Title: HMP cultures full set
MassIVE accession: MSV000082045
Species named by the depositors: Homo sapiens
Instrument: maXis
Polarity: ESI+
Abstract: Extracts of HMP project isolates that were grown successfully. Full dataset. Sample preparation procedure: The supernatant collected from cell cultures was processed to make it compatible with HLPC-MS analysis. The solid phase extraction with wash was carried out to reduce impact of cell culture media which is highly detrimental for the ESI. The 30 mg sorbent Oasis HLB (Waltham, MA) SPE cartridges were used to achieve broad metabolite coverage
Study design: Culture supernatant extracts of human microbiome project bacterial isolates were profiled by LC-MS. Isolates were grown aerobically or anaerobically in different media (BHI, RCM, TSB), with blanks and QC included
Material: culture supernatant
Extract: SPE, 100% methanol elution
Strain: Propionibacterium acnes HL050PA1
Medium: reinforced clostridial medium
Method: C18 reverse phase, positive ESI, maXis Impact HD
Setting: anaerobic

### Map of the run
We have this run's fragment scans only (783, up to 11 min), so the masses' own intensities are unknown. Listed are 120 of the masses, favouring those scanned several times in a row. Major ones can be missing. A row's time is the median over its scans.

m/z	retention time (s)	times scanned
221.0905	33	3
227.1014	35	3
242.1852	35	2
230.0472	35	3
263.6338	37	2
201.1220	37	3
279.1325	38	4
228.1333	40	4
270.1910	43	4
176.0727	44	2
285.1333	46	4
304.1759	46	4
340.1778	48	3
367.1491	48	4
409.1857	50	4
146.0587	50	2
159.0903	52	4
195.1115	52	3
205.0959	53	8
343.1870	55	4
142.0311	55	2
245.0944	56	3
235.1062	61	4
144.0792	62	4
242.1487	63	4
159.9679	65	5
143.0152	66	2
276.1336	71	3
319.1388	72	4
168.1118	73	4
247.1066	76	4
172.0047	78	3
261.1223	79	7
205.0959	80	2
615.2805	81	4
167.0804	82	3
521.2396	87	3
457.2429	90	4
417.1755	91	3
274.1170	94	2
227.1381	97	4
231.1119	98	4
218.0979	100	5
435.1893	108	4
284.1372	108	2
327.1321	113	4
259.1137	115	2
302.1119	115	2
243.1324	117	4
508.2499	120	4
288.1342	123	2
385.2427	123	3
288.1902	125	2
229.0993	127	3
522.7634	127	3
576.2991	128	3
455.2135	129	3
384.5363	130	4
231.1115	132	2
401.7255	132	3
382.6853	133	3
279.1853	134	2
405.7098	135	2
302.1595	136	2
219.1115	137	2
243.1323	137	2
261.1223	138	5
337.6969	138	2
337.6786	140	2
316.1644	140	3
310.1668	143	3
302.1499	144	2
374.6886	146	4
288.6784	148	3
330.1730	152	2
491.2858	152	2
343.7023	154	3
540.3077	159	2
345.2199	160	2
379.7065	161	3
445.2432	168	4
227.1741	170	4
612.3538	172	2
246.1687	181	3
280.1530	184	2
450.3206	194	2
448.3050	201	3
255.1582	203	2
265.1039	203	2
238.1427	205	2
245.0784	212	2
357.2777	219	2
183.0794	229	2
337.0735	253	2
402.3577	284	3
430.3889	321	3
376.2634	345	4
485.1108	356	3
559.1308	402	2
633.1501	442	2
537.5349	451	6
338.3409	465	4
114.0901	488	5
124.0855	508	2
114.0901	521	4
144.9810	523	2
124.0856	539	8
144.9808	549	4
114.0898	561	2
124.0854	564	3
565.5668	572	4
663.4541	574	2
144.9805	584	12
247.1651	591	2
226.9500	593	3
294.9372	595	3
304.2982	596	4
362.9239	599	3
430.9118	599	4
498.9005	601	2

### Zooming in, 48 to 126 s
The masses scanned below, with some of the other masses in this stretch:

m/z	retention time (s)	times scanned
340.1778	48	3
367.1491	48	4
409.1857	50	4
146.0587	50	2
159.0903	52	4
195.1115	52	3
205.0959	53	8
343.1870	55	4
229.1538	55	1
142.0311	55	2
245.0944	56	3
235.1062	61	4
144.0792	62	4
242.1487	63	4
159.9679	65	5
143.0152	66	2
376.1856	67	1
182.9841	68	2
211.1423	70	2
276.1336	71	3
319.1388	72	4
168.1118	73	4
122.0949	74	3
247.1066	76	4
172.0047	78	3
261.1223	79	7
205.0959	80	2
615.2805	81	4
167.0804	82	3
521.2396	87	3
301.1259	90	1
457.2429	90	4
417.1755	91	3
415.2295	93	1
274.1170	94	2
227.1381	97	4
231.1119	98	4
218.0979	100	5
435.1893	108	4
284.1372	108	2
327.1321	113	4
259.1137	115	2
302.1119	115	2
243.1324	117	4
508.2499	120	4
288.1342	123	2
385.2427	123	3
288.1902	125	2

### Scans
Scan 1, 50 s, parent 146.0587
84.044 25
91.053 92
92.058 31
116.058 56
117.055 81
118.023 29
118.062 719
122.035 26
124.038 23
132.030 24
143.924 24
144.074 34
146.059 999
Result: Losses from the precursor: CO to 118.062. Fragments with one fitting formula: 117.055 C5H9O3+.

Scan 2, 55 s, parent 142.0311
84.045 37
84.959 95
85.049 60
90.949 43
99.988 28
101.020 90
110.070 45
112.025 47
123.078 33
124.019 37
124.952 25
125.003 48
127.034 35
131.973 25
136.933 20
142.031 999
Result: Ion formula probably C6H8NOS+. This scan alone may not settle the call.

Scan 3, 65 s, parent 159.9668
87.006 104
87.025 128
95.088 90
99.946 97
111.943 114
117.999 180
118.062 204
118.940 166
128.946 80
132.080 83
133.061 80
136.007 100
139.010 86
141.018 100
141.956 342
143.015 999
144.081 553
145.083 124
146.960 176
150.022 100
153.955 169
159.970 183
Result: Losses from the precursor: H2O to 141.956.

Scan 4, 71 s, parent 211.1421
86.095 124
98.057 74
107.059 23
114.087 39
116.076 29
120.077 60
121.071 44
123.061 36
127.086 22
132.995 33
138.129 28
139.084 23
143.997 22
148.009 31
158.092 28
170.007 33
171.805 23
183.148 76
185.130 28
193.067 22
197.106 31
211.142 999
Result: Losses from the precursor: C3H9NO2 to 120.077.

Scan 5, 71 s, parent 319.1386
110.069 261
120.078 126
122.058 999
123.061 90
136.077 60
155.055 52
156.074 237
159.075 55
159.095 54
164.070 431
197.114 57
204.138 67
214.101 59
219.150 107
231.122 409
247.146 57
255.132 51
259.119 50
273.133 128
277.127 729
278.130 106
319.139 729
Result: Ion C15H19N4O4+, likely [M+H]+ of C15H18N4O4; structure open.
Possible structures for C15H18N4O4 [M+H]+ (probability):
  CC(=O)c1cccn1CCC(=O)NC(Cc1cnc[nH]1)C(=O)O (in silico) (17%)
  not listed (83%)
Peaks:
  m/z 319.139 C15H19N4O4+ precursor
  m/z 277.127 C13H17N4O3+ (C2H2O lost)
  m/z 273.133 C14H17N4O2+ (CH2O2 lost)
  m/z 259.119 C13H15N4O2+ (C2H4O2 lost)
  m/z 231.122 C12H15N4O+ (C3H4O3 lost)
  m/z 219.150 C13H19N2O+ (C2N2O3 lost)
  m/z 204.138 C13H18NO+
  m/z 164.070 C9H10NO2+
  m/z 159.075 C6H11N2O3+
  m/z 155.055 C5H7N4O2+

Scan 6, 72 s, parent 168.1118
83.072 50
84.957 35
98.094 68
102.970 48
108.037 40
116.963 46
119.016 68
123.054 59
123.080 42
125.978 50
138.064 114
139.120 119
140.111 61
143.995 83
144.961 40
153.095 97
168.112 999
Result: Composition C8H14N3O+; not identified further. This scan alone may not settle the call.

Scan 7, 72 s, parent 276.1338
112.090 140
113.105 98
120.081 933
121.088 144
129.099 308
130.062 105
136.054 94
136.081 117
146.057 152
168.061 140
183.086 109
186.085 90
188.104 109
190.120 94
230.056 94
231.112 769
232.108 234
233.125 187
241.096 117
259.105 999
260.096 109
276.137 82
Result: Ion C14H18N3O3+, likely [M+H]+ of C14H17N3O3; structure open.
Peaks:
  m/z 276.137 C14H18N3O3+ precursor
  m/z 259.105 C14H15N2O3+ (NH3 lost)
  m/z 241.096 C14H13N2O2+ (H2O + NH3 lost)
  m/z 232.108 C12H14N3O2+ (C2H4O lost)
  m/z 231.112 C13H15N2O2+ (CH3NO lost)
  m/z 120.081 C8H10N+

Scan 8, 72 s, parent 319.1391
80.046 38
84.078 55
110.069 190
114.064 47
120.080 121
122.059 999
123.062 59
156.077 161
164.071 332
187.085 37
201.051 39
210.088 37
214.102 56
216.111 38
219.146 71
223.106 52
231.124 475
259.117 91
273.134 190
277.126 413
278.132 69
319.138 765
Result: Ion C15H19N4O4+, likely [M+H]+ of C15H18N4O4; structure open.
Possible structures for C15H18N4O4 [M+H]+ (probability):
  CC(=O)c1cccn1CCC(=O)NC(Cc1cnc[nH]1)C(=O)O (in silico) (17%)
  not listed (83%)
Peaks:
  m/z 319.138 C15H19N4O4+ precursor
  m/z 273.134 C14H17N4O2+ (CH2O2 lost)
  m/z 259.117 C13H15N4O2+ (C2H4O2 lost)
  m/z 231.124 C12H15N4O+ (C3H4O3 lost)
  m/z 223.106 C11H15N2O3+ (C4H4N2O lost)
  m/z 164.071 C9H10NO2+
  m/z 156.077 C6H10N3O2+
  m/z 122.059 C7H8NO+
  m/z 120.080 C8H10N+

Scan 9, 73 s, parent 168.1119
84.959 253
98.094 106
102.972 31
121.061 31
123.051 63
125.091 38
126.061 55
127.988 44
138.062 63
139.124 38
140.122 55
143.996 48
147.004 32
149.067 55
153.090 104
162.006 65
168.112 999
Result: Composition C8H14N3O+; not identified further. This scan alone may not settle the call.

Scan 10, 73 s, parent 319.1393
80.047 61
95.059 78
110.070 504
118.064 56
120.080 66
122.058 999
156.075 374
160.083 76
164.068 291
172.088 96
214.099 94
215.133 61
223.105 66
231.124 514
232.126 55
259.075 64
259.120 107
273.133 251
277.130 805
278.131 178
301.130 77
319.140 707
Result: Ion C15H19N4O4+, likely [M+H]+ of C15H18N4O4; structure open. Likely class: Carboxylic acids and derivatives.
Possible structures for C15H18N4O4 [M+H]+ (probability):
  CC(=O)c1cccn1CCC(=O)NC(Cc1cnc[nH]1)C(=O)O (in silico) (17%)
  not listed (83%)
Peaks:
  m/z 319.140 C15H19N4O4+ precursor
  m/z 301.130 C15H17N4O3+ (H2O lost)
  m/z 273.133 C14H17N4O2+ (CH2O2 lost)
  m/z 231.124 C12H15N4O+ (C3H4O3 lost)
  m/z 164.068 C7H8N4O+•
  m/z 156.075 C6H10N3O2+
  m/z 120.080 C8H10N+
  m/z 118.064 C8H8N+
  m/z 95.059 C5H7N2+

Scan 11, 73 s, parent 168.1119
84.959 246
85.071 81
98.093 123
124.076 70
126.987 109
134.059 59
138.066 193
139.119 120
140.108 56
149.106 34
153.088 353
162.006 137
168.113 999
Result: Composition C8H14N3O+; not identified further. This scan alone may not settle the call.

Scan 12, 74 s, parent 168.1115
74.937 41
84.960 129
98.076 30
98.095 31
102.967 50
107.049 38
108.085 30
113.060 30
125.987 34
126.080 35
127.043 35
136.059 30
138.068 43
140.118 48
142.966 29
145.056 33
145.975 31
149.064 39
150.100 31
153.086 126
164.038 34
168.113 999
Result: Losses from the precursor: H2O to 150.100. Fragments with one fitting formula: 98.095 C6H12N+.

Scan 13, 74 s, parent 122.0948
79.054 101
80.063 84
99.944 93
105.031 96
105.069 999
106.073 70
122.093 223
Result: Losses from the precursor: NH3 to 105.069. Fragments with one fitting formula: 79.054 C6H7+.

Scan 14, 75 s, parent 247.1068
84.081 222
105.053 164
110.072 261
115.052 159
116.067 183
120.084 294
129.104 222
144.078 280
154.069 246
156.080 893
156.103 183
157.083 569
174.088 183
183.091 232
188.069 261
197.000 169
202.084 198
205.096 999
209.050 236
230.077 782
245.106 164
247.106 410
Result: Ion formula probably C13H15N2O3+.

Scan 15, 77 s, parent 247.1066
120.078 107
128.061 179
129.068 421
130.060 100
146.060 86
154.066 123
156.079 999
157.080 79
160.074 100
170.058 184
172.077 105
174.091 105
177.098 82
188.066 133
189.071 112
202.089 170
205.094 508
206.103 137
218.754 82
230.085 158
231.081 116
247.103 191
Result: Ion formula probably C13H15N2O3+.

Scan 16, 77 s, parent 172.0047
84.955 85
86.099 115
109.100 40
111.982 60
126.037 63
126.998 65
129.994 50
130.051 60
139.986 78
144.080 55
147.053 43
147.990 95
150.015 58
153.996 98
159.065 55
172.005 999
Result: Composition C6H6NO3S+; not identified further. This scan alone may not settle the call.

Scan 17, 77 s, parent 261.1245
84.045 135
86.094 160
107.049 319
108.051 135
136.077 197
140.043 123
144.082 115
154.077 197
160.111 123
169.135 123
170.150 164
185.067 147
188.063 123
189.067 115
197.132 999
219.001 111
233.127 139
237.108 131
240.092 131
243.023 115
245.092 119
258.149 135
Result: Fragments with one fitting formula: 84.045 C4H6NO+.

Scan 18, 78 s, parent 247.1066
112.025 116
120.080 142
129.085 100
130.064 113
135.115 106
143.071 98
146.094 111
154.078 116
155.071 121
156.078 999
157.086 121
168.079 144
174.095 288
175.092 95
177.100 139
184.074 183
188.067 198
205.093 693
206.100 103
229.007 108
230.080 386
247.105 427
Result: Ion formula probably C13H15N2O3+.
Peaks:
  m/z 247.105 C13H15N2O3+ precursor
  m/z 230.080 C13H12NO3+ (NH3 lost)
  m/z 168.079 C9H12O3+•
  m/z 155.071 C8H11O3+ (C5H4N2 lost)
  m/z 154.078 C12H10+•
  m/z 143.071 C7H11O3+
  m/z 130.064 C9H8N+
  m/z 120.080 C8H10N+

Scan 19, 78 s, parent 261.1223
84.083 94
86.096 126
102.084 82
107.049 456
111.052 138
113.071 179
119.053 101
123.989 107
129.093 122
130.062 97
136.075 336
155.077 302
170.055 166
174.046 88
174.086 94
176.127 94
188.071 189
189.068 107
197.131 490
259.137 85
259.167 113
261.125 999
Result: Ion formula probably C14H17N2O3+.

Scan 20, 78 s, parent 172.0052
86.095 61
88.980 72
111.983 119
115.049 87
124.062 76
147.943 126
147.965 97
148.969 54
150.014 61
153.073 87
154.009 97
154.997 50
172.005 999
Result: Ion formula probably C6H6NO3S+. This scan alone may not settle the call.

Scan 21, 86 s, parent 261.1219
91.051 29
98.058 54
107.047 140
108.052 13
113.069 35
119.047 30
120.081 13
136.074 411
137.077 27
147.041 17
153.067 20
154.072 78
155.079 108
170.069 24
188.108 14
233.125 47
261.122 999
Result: Composition C14H17N2O3+; not identified further. This scan alone may not settle the call.

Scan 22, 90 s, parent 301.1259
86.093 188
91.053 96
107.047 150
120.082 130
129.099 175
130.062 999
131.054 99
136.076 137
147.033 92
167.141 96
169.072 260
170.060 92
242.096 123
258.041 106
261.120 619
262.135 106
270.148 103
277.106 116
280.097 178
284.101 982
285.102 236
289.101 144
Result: Ion C13H18N4NaO3+, likely [M+Na]+ of C13H18N4O3; structure open. This scan alone may not settle the call.
Possible structures for C13H18N4O3 [M+Na]+ (probability):
  Pentoxifylline, CC(=O)CCCCn1c(=O)c2c(ncn2C)n(C)c1=O (15%)
  not listed (85%)
Peaks:
  m/z 284.101 C13H15N3NaO3+ (NH3 lost)
  m/z 261.120 C12H18N2NaO3+ (CN2 lost)
  m/z 170.060 C11H8NO+
  m/z 136.076 C8H10NO+
  m/z 130.062 C7H9NNa+
  m/z 120.082 C8H10N+
  m/z 107.047 C5H8NaO+
  m/z 91.053 C7H7+

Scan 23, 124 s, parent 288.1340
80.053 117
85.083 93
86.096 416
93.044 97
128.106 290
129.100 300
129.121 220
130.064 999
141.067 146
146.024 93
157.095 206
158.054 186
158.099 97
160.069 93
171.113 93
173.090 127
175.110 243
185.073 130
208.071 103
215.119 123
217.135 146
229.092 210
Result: Ion formula probably C15H18N3O3+. This scan alone may not settle the call.
Peaks:
  m/z 208.071 C9H10N3O3+ (C6H8 lost)
  m/z 175.110 C12H15O+
  m/z 130.064 C9H8N+
  m/z 128.106 C7H14NO+
  m/z 93.044 C5H5N2+
  m/z 86.096 C5H12N+

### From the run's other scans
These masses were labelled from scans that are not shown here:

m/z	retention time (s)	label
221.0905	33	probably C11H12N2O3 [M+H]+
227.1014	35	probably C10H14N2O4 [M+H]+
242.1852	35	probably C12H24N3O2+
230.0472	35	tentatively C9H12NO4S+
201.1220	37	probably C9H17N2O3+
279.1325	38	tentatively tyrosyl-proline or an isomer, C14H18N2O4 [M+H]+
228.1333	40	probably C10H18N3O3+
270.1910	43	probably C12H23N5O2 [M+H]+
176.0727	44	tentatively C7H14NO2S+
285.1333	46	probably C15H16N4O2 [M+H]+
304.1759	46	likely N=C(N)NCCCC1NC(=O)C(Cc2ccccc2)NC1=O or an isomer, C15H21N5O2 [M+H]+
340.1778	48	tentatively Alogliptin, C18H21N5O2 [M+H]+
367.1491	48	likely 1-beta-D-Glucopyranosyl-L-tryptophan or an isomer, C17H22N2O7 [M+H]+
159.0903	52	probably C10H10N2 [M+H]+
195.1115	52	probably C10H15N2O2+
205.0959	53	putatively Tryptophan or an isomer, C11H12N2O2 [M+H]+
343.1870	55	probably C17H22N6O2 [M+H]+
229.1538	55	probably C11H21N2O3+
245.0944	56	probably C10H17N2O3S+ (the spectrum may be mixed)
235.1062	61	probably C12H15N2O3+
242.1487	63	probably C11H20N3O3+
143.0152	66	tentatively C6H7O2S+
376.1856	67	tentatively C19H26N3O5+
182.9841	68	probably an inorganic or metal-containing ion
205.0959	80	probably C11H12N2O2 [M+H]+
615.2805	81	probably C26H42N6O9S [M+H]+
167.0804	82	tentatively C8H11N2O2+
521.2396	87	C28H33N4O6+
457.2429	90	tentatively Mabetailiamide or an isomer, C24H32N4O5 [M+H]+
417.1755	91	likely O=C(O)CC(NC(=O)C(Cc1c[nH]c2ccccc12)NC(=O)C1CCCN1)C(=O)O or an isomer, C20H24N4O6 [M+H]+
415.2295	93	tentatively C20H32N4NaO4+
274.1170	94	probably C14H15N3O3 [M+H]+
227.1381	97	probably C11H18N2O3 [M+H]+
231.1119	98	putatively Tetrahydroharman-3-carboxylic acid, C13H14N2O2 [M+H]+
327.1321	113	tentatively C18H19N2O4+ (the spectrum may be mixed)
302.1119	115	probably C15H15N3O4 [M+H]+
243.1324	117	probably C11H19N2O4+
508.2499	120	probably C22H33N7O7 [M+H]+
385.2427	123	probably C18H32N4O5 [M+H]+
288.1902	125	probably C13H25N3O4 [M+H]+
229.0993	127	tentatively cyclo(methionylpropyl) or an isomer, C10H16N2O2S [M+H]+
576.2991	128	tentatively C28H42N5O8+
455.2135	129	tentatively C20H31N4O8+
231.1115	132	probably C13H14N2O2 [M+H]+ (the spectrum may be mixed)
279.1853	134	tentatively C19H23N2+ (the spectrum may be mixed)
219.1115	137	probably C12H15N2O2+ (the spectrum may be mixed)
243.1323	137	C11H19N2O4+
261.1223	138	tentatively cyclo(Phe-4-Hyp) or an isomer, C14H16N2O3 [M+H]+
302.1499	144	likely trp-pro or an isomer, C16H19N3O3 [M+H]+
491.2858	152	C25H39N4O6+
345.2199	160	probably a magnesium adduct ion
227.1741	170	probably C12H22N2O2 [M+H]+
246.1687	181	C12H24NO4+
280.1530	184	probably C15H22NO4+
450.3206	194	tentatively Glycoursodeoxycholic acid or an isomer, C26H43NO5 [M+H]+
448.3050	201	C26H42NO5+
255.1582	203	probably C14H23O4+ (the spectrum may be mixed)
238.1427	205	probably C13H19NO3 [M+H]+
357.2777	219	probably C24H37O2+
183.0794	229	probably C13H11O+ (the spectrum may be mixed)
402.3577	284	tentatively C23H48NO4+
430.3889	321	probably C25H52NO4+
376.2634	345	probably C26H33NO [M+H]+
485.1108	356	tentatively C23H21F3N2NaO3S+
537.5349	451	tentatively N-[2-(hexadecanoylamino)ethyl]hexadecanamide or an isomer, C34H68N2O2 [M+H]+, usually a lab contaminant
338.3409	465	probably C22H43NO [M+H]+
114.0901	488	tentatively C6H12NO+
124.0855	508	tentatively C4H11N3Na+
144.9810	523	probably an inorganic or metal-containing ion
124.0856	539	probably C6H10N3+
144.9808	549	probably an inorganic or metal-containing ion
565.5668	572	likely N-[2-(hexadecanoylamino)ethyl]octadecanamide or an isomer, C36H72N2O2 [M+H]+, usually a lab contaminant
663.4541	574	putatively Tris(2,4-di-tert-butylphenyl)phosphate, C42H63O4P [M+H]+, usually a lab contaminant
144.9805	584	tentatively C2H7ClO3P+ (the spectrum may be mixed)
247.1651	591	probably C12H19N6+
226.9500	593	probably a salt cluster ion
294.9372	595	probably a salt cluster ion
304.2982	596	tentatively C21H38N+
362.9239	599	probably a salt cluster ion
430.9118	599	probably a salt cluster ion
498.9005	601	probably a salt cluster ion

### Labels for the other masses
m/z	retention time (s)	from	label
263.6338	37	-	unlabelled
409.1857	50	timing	probably [2M+H]+ of the molecule that gives 205.0959 (putatively Tryptophan or an isomer)
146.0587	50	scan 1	unlabelled
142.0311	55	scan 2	tentatively C6H8NOS+
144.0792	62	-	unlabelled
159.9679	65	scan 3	unlabelled
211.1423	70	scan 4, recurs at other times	unlabelled (perhaps background, or a peak's tail)
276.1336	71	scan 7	probably C14H17N3O3 [M+H]+
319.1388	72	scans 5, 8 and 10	probably C15H18N4O4 [M+H]+
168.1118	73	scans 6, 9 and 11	probably C8H14N3O+
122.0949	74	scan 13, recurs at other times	unlabelled (perhaps background, or a peak's tail)
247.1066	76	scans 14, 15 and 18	tentatively C13H15N2O3+
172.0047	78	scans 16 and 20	probably C6H6NO3S+
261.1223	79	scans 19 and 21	tentatively C14H17N2O3+
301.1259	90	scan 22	probably C13H18N4O3 [M+Na]+
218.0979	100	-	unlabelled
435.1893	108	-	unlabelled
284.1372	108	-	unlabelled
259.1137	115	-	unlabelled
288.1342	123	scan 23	tentatively C15H18N3O3+
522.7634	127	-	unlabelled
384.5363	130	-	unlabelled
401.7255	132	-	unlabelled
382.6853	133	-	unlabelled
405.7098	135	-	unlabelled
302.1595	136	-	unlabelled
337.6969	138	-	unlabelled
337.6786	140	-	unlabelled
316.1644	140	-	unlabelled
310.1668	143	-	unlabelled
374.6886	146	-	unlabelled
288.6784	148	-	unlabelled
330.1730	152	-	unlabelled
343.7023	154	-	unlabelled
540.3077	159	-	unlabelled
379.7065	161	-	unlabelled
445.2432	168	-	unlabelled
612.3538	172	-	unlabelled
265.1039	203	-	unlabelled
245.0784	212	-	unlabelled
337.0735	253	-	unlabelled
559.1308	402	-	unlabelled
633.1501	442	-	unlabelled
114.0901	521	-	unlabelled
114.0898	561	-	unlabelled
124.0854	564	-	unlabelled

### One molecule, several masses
- At 53 s, 2 masses probably come from one molecule, putatively Tryptophan or an isomer (C11H12N2O2): 205.0959 [M+H]+ and 409.1857 [2M+H]+.